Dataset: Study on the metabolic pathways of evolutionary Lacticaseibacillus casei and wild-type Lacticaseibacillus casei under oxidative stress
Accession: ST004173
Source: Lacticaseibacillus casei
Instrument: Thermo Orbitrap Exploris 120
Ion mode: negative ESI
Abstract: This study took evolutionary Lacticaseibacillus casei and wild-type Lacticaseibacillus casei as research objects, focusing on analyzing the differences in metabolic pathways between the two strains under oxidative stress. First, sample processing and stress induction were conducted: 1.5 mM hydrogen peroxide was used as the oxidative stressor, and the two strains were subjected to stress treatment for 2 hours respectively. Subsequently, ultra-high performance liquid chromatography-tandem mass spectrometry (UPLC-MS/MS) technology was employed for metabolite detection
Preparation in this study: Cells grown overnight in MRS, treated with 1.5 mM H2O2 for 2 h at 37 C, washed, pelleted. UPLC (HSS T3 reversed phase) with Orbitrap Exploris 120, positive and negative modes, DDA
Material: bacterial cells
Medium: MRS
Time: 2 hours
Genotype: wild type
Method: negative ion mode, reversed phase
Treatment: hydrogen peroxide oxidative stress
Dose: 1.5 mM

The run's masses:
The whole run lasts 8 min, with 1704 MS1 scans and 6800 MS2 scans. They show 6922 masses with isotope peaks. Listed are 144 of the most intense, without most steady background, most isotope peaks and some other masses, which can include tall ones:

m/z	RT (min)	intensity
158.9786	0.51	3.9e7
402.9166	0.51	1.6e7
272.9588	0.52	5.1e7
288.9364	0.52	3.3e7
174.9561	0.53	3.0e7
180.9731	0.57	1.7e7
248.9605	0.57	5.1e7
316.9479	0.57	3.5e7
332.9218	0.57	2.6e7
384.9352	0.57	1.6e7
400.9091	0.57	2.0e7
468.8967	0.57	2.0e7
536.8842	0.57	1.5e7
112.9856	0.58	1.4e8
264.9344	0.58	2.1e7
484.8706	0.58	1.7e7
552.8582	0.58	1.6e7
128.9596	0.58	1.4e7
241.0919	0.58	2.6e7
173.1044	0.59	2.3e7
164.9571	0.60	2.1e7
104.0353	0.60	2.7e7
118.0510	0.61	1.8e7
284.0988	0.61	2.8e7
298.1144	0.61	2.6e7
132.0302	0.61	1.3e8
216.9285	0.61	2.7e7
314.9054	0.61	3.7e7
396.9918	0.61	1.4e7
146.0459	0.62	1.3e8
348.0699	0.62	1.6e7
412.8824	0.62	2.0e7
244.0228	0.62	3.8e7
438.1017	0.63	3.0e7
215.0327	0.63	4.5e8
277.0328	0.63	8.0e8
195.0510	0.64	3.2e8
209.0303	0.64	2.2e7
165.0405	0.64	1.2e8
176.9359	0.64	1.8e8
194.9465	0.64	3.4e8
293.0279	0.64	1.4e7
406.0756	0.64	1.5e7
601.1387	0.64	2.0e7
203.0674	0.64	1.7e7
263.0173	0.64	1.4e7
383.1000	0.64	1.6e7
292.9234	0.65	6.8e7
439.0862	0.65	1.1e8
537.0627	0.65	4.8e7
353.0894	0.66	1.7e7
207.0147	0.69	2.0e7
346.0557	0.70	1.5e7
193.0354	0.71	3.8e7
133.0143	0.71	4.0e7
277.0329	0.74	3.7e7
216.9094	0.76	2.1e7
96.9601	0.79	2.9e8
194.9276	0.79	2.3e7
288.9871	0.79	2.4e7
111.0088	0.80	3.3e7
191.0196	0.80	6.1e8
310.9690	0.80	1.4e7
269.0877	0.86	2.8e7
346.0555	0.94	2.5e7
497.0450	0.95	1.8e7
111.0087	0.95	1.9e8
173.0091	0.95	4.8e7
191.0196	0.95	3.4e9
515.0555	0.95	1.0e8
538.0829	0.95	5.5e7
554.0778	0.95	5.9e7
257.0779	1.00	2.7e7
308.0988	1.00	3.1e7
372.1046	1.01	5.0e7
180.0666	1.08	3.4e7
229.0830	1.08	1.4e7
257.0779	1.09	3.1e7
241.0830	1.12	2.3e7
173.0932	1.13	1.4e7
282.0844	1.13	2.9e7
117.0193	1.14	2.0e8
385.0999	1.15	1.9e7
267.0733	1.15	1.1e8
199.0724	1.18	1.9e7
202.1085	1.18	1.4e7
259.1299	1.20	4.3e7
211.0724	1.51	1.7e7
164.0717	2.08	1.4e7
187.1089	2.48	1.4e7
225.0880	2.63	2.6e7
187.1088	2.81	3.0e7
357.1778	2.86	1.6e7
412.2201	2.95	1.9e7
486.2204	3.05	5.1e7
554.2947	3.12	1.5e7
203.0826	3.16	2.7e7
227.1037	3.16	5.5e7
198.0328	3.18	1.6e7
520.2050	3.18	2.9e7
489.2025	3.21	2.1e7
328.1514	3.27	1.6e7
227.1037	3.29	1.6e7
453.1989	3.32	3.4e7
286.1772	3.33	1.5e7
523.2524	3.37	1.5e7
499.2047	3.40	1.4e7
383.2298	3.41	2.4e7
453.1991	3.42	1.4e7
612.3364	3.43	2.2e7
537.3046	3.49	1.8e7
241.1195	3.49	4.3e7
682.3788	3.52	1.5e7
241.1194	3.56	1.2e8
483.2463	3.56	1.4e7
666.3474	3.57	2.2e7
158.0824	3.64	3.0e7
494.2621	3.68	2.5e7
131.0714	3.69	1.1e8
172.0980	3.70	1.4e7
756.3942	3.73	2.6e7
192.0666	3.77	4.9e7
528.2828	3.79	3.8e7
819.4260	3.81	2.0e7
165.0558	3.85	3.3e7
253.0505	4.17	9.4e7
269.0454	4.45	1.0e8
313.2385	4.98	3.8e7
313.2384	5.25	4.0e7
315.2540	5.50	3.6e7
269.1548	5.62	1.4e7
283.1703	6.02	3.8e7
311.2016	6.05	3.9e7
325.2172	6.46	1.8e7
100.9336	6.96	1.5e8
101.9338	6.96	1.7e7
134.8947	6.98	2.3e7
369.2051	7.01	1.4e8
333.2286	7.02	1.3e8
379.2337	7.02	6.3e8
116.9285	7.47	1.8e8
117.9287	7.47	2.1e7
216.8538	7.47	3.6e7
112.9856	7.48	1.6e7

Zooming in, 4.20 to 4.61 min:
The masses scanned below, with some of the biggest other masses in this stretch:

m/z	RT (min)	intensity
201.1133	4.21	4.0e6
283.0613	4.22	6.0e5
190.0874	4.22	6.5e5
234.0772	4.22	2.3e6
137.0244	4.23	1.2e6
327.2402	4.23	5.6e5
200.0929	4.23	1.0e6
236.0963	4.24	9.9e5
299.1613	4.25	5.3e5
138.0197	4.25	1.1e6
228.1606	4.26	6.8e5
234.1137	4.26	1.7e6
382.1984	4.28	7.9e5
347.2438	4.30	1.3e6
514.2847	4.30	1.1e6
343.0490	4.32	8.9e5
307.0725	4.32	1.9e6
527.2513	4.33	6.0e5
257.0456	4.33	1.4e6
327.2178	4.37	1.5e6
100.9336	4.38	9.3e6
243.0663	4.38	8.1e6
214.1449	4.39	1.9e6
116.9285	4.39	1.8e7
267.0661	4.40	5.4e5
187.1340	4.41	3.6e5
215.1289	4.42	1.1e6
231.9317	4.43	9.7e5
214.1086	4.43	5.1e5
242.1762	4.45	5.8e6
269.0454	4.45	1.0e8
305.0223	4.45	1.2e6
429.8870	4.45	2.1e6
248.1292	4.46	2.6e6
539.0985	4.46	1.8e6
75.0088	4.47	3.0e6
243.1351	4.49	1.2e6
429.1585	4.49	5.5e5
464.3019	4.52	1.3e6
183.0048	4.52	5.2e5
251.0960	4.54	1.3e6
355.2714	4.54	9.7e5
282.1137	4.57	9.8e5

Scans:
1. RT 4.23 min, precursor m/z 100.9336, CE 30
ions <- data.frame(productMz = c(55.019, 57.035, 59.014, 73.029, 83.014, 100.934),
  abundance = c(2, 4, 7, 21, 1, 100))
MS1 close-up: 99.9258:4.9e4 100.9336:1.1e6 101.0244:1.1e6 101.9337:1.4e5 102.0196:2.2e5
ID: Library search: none. No formula scored well. The spectrum may be mixed.

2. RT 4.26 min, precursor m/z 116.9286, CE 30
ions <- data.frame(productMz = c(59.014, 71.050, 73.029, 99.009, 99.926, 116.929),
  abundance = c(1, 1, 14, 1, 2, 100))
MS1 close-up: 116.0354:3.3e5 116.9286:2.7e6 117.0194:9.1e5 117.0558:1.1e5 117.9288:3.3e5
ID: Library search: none. No formula scored well.

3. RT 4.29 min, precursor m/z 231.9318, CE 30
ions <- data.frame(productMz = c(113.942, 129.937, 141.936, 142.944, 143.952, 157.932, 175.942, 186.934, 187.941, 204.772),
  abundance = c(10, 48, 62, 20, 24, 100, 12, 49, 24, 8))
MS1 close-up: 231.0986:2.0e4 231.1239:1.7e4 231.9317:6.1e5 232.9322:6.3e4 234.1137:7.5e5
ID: Reads as inorganic or metal-containing ion. Estimated probability 0.80.

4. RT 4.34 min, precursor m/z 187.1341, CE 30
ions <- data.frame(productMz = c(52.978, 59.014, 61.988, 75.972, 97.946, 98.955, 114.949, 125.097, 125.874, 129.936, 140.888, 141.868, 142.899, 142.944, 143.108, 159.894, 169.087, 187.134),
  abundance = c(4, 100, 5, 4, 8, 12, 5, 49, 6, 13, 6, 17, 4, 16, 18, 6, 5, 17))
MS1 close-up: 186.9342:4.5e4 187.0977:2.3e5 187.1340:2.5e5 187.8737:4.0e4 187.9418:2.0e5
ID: Likely formula C10H20O3 ([M-H]-, ion C10H19O3-). Estimated probability 0.78. The spectrum may be mixed.
Possible structures for C10H20O3 [M-H]- (probability): 3-Hydroxydecanoic acid, CCCCCCCC(O)CC(=O)O, p=0.20 | other, p=0.80
Peak assignments: m/z 187.134 C10H19O3- precursor | m/z 143.108 C8H15O2- (loss of C2H4O) | m/z 125.097 C8H13O- (loss of C2H6O2) | m/z 59.014 C2H3O2- (loss of C8H16O)

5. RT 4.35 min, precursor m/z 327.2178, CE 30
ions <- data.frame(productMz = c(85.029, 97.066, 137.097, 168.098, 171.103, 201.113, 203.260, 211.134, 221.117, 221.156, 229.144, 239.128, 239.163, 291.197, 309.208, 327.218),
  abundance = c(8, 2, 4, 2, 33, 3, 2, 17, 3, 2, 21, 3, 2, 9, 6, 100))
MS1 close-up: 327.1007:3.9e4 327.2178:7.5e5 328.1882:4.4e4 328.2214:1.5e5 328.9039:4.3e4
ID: Tentative: FA 18:2;O3 (C18H32O5, [M-H]-). Only the carbons, unsaturation and extra oxygens of the chain are known.
Peak assignments: m/z 327.218 C18H31O5- precursor | m/z 291.197 C18H27O3- (loss of 2 H2O) | m/z 239.128 C13H19O4- (loss of C5H12O) | m/z 229.144 C12H21O4- (loss of C6H10O) | m/z 211.134 C12H19O3- (loss of C6H12O2) | m/z 171.103 C9H15O3- (loss of C9H16O2) | m/z 137.097 C9H13O- (loss of C9H18O4) | m/z 97.066 C6H9O- | m/z 85.029 C4H5O2-

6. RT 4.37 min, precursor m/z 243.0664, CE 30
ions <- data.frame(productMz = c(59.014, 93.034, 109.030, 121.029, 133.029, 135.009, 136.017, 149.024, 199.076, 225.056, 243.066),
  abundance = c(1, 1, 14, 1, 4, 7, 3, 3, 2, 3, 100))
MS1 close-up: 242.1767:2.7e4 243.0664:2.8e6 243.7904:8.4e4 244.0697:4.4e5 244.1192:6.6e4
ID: [M-H]- of C14H12O4; best candidate, uncertain: O=C(Cc1ccc(O)cc1)c1ccc(O)cc1O. Estimated probability 0.66.
Possible structures for C14H12O4 [M-H]- (probability): O=C(Cc1ccc(O)cc1)c1ccc(O)cc1O, p=0.66 | 1-(2,5-dihydroxyphenyl)-2-(4-hydroxyphenyl)ethanone, O=C(Cc1ccc(O)cc1)c1cc(O)ccc1O, p=0.04 | 1-(2,6-dihydroxyphenyl)-2-(4-hydroxyphenyl)ethanone, O=C(Cc1ccc(O)cc1)c1c(O)cccc1O, p=0.04 | other, p=0.26
Peak assignments: m/z 243.066 C14H11O4- precursor | m/z 225.056 C14H9O3- (loss of H2O) | m/z 199.076 C13H11O2- (loss of CO2) | m/z 149.024 C8H5O3- (loss of C6H6O) | m/z 136.017 C7H4O3-• | m/z 133.029 C8H5O2- (loss of C6H6O2) | m/z 121.029 C7H5O2- (loss of C7H6O2) | m/z 109.030 C6H5O2- (loss of C8H6O2) | m/z 93.034 C6H5O- (loss of C8H6O3) | m/z 59.014 C2H3O2- (loss of C12H8O2)

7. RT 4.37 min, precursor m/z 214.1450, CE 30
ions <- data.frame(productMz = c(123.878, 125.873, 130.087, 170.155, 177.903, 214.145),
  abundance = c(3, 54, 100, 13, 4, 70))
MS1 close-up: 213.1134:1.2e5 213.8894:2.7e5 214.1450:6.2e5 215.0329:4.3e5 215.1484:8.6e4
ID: Likely formula C11H21NO3 ([M-H]-, ion C11H20NO3-). Estimated probability 0.99.
Possible structures for C11H21NO3 [M-H]- (probability): 4-methyl-2-(pentanoylamino)pentanoic acid, CCCCC(=O)NC(CC(C)C)C(=O)O (in silico), p=0.08 | 4-methyl-2-(2-methylbutanoylamino)pentanoic acid, CCC(C)C(=O)NC(CC(C)C)C(=O)O, p=0.03 | other, p=0.89
Peak assignments: m/z 214.145 C11H20NO3- precursor | m/z 170.155 C10H20NO- (loss of CO2) | m/z 130.087 C6H12NO2- (loss of C5H8O)

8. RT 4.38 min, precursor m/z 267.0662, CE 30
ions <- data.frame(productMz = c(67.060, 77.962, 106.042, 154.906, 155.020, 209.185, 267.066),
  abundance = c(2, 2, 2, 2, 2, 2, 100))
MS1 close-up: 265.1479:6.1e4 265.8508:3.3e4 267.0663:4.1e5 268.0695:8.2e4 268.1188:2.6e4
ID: Tentative composition C16H11O4-.

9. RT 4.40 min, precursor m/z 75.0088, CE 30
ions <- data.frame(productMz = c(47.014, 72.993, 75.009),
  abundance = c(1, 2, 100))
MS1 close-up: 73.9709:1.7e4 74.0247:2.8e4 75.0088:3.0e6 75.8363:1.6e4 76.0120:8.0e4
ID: Composition C2H3O3-; not identified further. Possibly formed in the source.

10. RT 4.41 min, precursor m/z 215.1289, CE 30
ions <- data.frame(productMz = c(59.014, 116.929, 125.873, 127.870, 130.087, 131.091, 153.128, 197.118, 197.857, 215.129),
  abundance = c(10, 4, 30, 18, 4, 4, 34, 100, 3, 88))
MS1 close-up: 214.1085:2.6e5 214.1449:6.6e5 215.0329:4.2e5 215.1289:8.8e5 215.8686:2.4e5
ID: Likely formula C11H20O4 ([M-H]-, ion C11H19O4-). Estimated probability 1.00.
Possible structures for C11H20O4 [M-H]- (probability): Undecanedioic acid, O=C(O)CCCCCCCCCC(=O)O, p=0.25 | 3,3,5,5-tetramethylheptanedioic acid, CC(C)(CC(=O)O)CC(C)(C)CC(=O)O, p=0.05 | other, p=0.70
Peak assignments: m/z 215.129 C11H19O4- precursor | m/z 197.118 C11H17O3- (loss of H2O) | m/z 153.128 C10H17O- (loss of CH2O3) | m/z 59.014 C2H3O2- (loss of C9H16O2)

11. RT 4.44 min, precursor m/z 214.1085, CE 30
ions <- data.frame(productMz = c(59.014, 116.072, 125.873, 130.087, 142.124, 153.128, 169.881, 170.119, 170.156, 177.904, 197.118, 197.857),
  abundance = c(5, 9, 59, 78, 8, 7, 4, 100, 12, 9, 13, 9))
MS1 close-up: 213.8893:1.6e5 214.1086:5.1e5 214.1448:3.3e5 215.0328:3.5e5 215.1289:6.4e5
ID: Likely formula C10H17NO4 ([M-H]-, ion C10H16NO4-). Estimated probability 0.97.
Possible structures for C10H17NO4 [M-H]- (probability): 4-methyl-2-(2-oxobutanoylamino)pentanoic acid, CCC(=O)C(=O)NC(CC(C)C)C(=O)O, p=0.30 | 4-methyl-2-(4-oxobutanoylamino)pentanoic acid, CC(C)CC(NC(=O)CCC=O)C(=O)O, p=0.08 | CCC(=O)C(=O)NC(C(=O)O)C(C)CC (in silico), p=0.06 | Dihydrokainic acid, CC(C)C1CNC(C(=O)O)C1CC(=O)O, p=0.03 | other, p=0.53
Peak assignments: m/z 170.119 C9H16NO2- (loss of CO2) | m/z 142.124 C8H16NO- (loss of C2O3) | m/z 130.087 C6H12NO2- (loss of C4H4O2) | m/z 116.072 C5H10NO2- (loss of C5H6O2) | m/z 59.014 C2H3O2- (loss of C8H13NO2)

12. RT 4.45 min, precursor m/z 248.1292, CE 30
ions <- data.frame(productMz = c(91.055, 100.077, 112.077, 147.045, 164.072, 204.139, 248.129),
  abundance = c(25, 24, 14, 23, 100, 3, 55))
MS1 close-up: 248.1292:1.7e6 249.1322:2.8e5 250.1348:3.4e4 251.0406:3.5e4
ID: Neutral formula C14H19NO3 ([M-H]-); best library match 2-pentanamido-3-phenylpropanoic acid, SMILES CCCCC(=O)NC(Cc1ccccc1)C(=O)O.
Peak assignments: m/z 248.129 C14H18NO3- precursor | m/z 164.072 C9H10NO2- (loss of C5H8O) | m/z 147.045 C9H7O2- (loss of C5H11NO) | m/z 112.077 C6H10NO- (loss of C8H8O2) | m/z 100.077 C5H10NO- (loss of C9H8O2) | m/z 91.055 C7H7- (loss of C7H11NO3)

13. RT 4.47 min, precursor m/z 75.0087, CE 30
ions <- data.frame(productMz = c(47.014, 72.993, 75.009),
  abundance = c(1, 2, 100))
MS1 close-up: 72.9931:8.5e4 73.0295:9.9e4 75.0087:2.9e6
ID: Composition C2H3O3-; not identified further. Possibly formed in the source.

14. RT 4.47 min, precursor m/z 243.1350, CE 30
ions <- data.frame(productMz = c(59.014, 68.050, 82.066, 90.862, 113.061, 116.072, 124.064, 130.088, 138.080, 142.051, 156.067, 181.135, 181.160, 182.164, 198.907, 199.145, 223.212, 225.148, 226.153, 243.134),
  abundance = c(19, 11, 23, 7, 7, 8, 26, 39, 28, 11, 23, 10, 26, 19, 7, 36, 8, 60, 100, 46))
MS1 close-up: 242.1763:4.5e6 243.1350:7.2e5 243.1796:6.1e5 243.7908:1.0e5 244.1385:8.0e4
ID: Tentative composition C11H19N2O4-. Estimated probability 0.74. The spectrum may be mixed.
Possible structures for C11H20N2O4 [M-H]- (probability): CC(C)CC(NC(=O)C(N=O)C(C)C)C(=O)O, p=0.23 | CC(C)CC(=NO)C(=O)NC(C(=O)O)C(C)C (in silico), p=0.05 | CCC(C)C(NC(=O)C(N=O)C(C)C)C(=O)O, p=0.03 | hydroxyprolyl-l-leucine, CC(C)CC(NC(=O)C1CC(O)CN1)C(=O)O, p=0.03 | other, p=0.66
Peak assignments: m/z 243.134 C11H19N2O4- precursor | m/z 199.145 C10H19N2O2- (loss of CO2) | m/z 181.135 C10H17N2O- (loss of CH2O3) | m/z 156.067 C7H10NO3- (loss of C4H9NO) | m/z 142.051 C6H8NO3- (loss of C5H11NO) | m/z 138.080 C7H10N2O-• | m/z 130.088 C6H12NO2- (loss of C5H7NO2) | m/z 124.064 C6H8N2O-• | m/z 116.072 C5H10NO2- (loss of C6H9NO2) | m/z 113.061 C6H9O2- (loss of C5H10N2O2) | m/z 82.066 C5H8N- (loss of C6H11NO4) | m/z 68.050 C4H6N- (loss of C7H13NO4) | m/z 59.014 C2H3O2- (loss of C9H16N2O2)

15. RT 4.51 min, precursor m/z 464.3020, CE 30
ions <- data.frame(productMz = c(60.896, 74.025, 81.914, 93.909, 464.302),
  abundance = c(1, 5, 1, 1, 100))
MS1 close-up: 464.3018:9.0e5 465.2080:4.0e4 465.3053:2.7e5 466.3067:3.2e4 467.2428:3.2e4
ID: Likely formula C26H43NO6 ([M-H]-, ion C26H42NO6-). Estimated probability 0.91. Class: Steroids and steroid derivatives.
Possible structures for C26H43NO6 [M-H]- (probability): CC(CCC(=O)NCC(=O)O)C1CCC2C3CC(O)C4C(O)CCCC4(C)C3CC(O)C12C, p=0.27 | CC(CCC(=O)NCC(=O)O)C1CCC2C3CC(O)C4CC(O)CCC4(C)C3CC(O)C12C, p=0.11 | CC(CCC(=O)NCC(=O)O)C1CCC2C3C(O)CC4CC(O)CCC4(C)C3CC(C)C12O, p=0.08 | glycohyocholic acid, CC(CCC(=O)NCC(=O)O)C1CCC2C3C(O)C(O)C4CC(O)CCC4(C)C3CCC12C, p=0.07 | CC(CCC(=O)NCC(=O)O)C1CCC2C3(O)CCC4CC(O)CCC4(C)C3CC(O)C12C, p=0.04 | other, p=0.43
Peak assignments: m/z 464.302 C26H42NO6- precursor | m/z 74.025 C2H4NO2-

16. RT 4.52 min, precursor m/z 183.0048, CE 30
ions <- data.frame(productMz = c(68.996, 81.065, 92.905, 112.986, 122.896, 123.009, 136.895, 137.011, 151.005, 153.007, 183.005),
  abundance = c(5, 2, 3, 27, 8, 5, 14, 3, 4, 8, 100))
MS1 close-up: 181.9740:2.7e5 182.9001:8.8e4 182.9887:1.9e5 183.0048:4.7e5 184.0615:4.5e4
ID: Composition C6H3N2O5-; not identified further.

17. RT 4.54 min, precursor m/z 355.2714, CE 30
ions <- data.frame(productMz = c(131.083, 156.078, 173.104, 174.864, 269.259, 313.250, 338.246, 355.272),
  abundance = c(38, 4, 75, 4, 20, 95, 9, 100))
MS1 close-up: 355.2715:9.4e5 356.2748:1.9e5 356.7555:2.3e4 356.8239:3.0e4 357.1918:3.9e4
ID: [M-H]- of C18H36N4O3; probably Arg-C12:0, CCCCCCCCCCCC(=O)NC(CCCNC(=N)N)C(=O)O or a near isomer. Estimated probability 0.79.
Peak assignments: m/z 355.272 C18H35N4O3- precursor | m/z 338.246 C18H32N3O3- (loss of NH3) | m/z 313.250 C17H33N2O3- (loss of CH2N2) | m/z 269.259 C16H33N2O- (loss of C2H2N2O2) | m/z 173.104 C6H13N4O2- (loss of C12H22O) | m/z 156.078 C6H10N3O2- (loss of C12H25NO) | m/z 131.083 C5H11N2O2-

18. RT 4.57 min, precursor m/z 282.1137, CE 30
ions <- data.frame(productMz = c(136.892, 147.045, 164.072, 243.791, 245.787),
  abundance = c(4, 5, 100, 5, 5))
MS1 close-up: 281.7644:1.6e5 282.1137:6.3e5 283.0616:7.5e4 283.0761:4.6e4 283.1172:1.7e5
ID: O=C(Cc1ccccc1)NC(Cc1ccccc1)C(=O)O; C17H17NO3, [M-H]-. No standard was run. Estimated probability 0.93. Class: Carboxylic acids and derivatives.
Possible structures for C17H17NO3 [M-H]- (probability): O=C(Cc1ccccc1)NC(Cc1ccccc1)C(=O)O, p=0.93 | other, p=0.07
Peak assignments: m/z 164.072 C9H10NO2- (loss of C8H6O) | m/z 147.045 C9H7O2- (loss of C8H9NO)

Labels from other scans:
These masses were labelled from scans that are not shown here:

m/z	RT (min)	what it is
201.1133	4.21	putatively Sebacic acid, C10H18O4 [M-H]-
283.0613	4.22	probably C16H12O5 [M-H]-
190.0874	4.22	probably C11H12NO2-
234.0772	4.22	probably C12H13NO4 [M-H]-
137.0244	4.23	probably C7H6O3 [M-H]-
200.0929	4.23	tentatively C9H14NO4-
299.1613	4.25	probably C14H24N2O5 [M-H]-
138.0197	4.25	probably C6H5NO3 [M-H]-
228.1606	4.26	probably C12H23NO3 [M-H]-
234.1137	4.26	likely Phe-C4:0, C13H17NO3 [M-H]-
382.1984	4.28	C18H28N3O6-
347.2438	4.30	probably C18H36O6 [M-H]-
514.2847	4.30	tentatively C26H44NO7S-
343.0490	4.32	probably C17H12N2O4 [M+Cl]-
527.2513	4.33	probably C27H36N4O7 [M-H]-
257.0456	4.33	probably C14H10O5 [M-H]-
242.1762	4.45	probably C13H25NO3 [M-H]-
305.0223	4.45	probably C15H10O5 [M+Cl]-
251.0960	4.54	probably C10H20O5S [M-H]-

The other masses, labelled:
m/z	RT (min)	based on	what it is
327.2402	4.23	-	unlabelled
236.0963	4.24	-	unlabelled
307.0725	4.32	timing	probably [M-H]- of the molecule that gives 343.0490 (C17H12N2O4)
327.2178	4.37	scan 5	tentatively FA 18:2;O3 or an isomer, C18H32O5 [M-H]-
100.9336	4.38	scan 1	unlabelled
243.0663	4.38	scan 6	tentatively O=C(Cc1ccc(O)cc1)c1ccc(O)cc1O, C14H12O4 [M-H]-
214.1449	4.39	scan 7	probably C11H21NO3 [M-H]-
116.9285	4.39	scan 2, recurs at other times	unlabelled (perhaps background, or a peak's tail)
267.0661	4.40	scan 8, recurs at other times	tentatively C16H11O4- (perhaps background, or a peak's tail)
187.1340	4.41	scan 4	probably C10H20O3 [M-H]- (the spectrum may be mixed)
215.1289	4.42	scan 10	probably C11H20O4 [M-H]-
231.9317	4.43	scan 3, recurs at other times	probably an inorganic or metal-containing ion (perhaps background, or a peak's tail)
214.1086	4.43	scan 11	probably C10H17NO4 [M-H]-
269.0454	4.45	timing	probably [M-H]- of the molecule that gives 305.0223 (C15H10O5)
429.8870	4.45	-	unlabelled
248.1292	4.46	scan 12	putatively 2-pentanamido-3-phenylpropanoic acid, C14H19NO3 [M-H]-
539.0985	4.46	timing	probably [2M-H]- of the molecule that gives 305.0223 (C15H10O5)
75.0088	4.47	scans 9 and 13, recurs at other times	probably C2H3O3- (perhaps background, or a peak's tail)
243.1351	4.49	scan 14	tentatively C11H19N2O4- (the spectrum may be mixed)
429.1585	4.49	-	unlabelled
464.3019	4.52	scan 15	probably C26H43NO6 [M-H]-
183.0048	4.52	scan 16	probably C6H3N2O5-
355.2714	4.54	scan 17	likely Arg-C12:0 or an isomer, C18H36N4O3 [M-H]-
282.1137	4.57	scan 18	O=C(Cc1ccccc1)NC(Cc1ccccc1)C(=O)O, C17H17NO3 [M-H]-

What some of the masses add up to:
- At 4.32 min, 2 masses probably come from one molecule, C17H12N2O4: 343.0490 [M+Cl]- and 307.0725 [M-H]-.
- At 4.45 min, 3 masses probably come from one molecule, C15H10O5: 305.0223 [M+Cl]-, 269.0454 [M-H]- and 539.0985 [2M-H]-.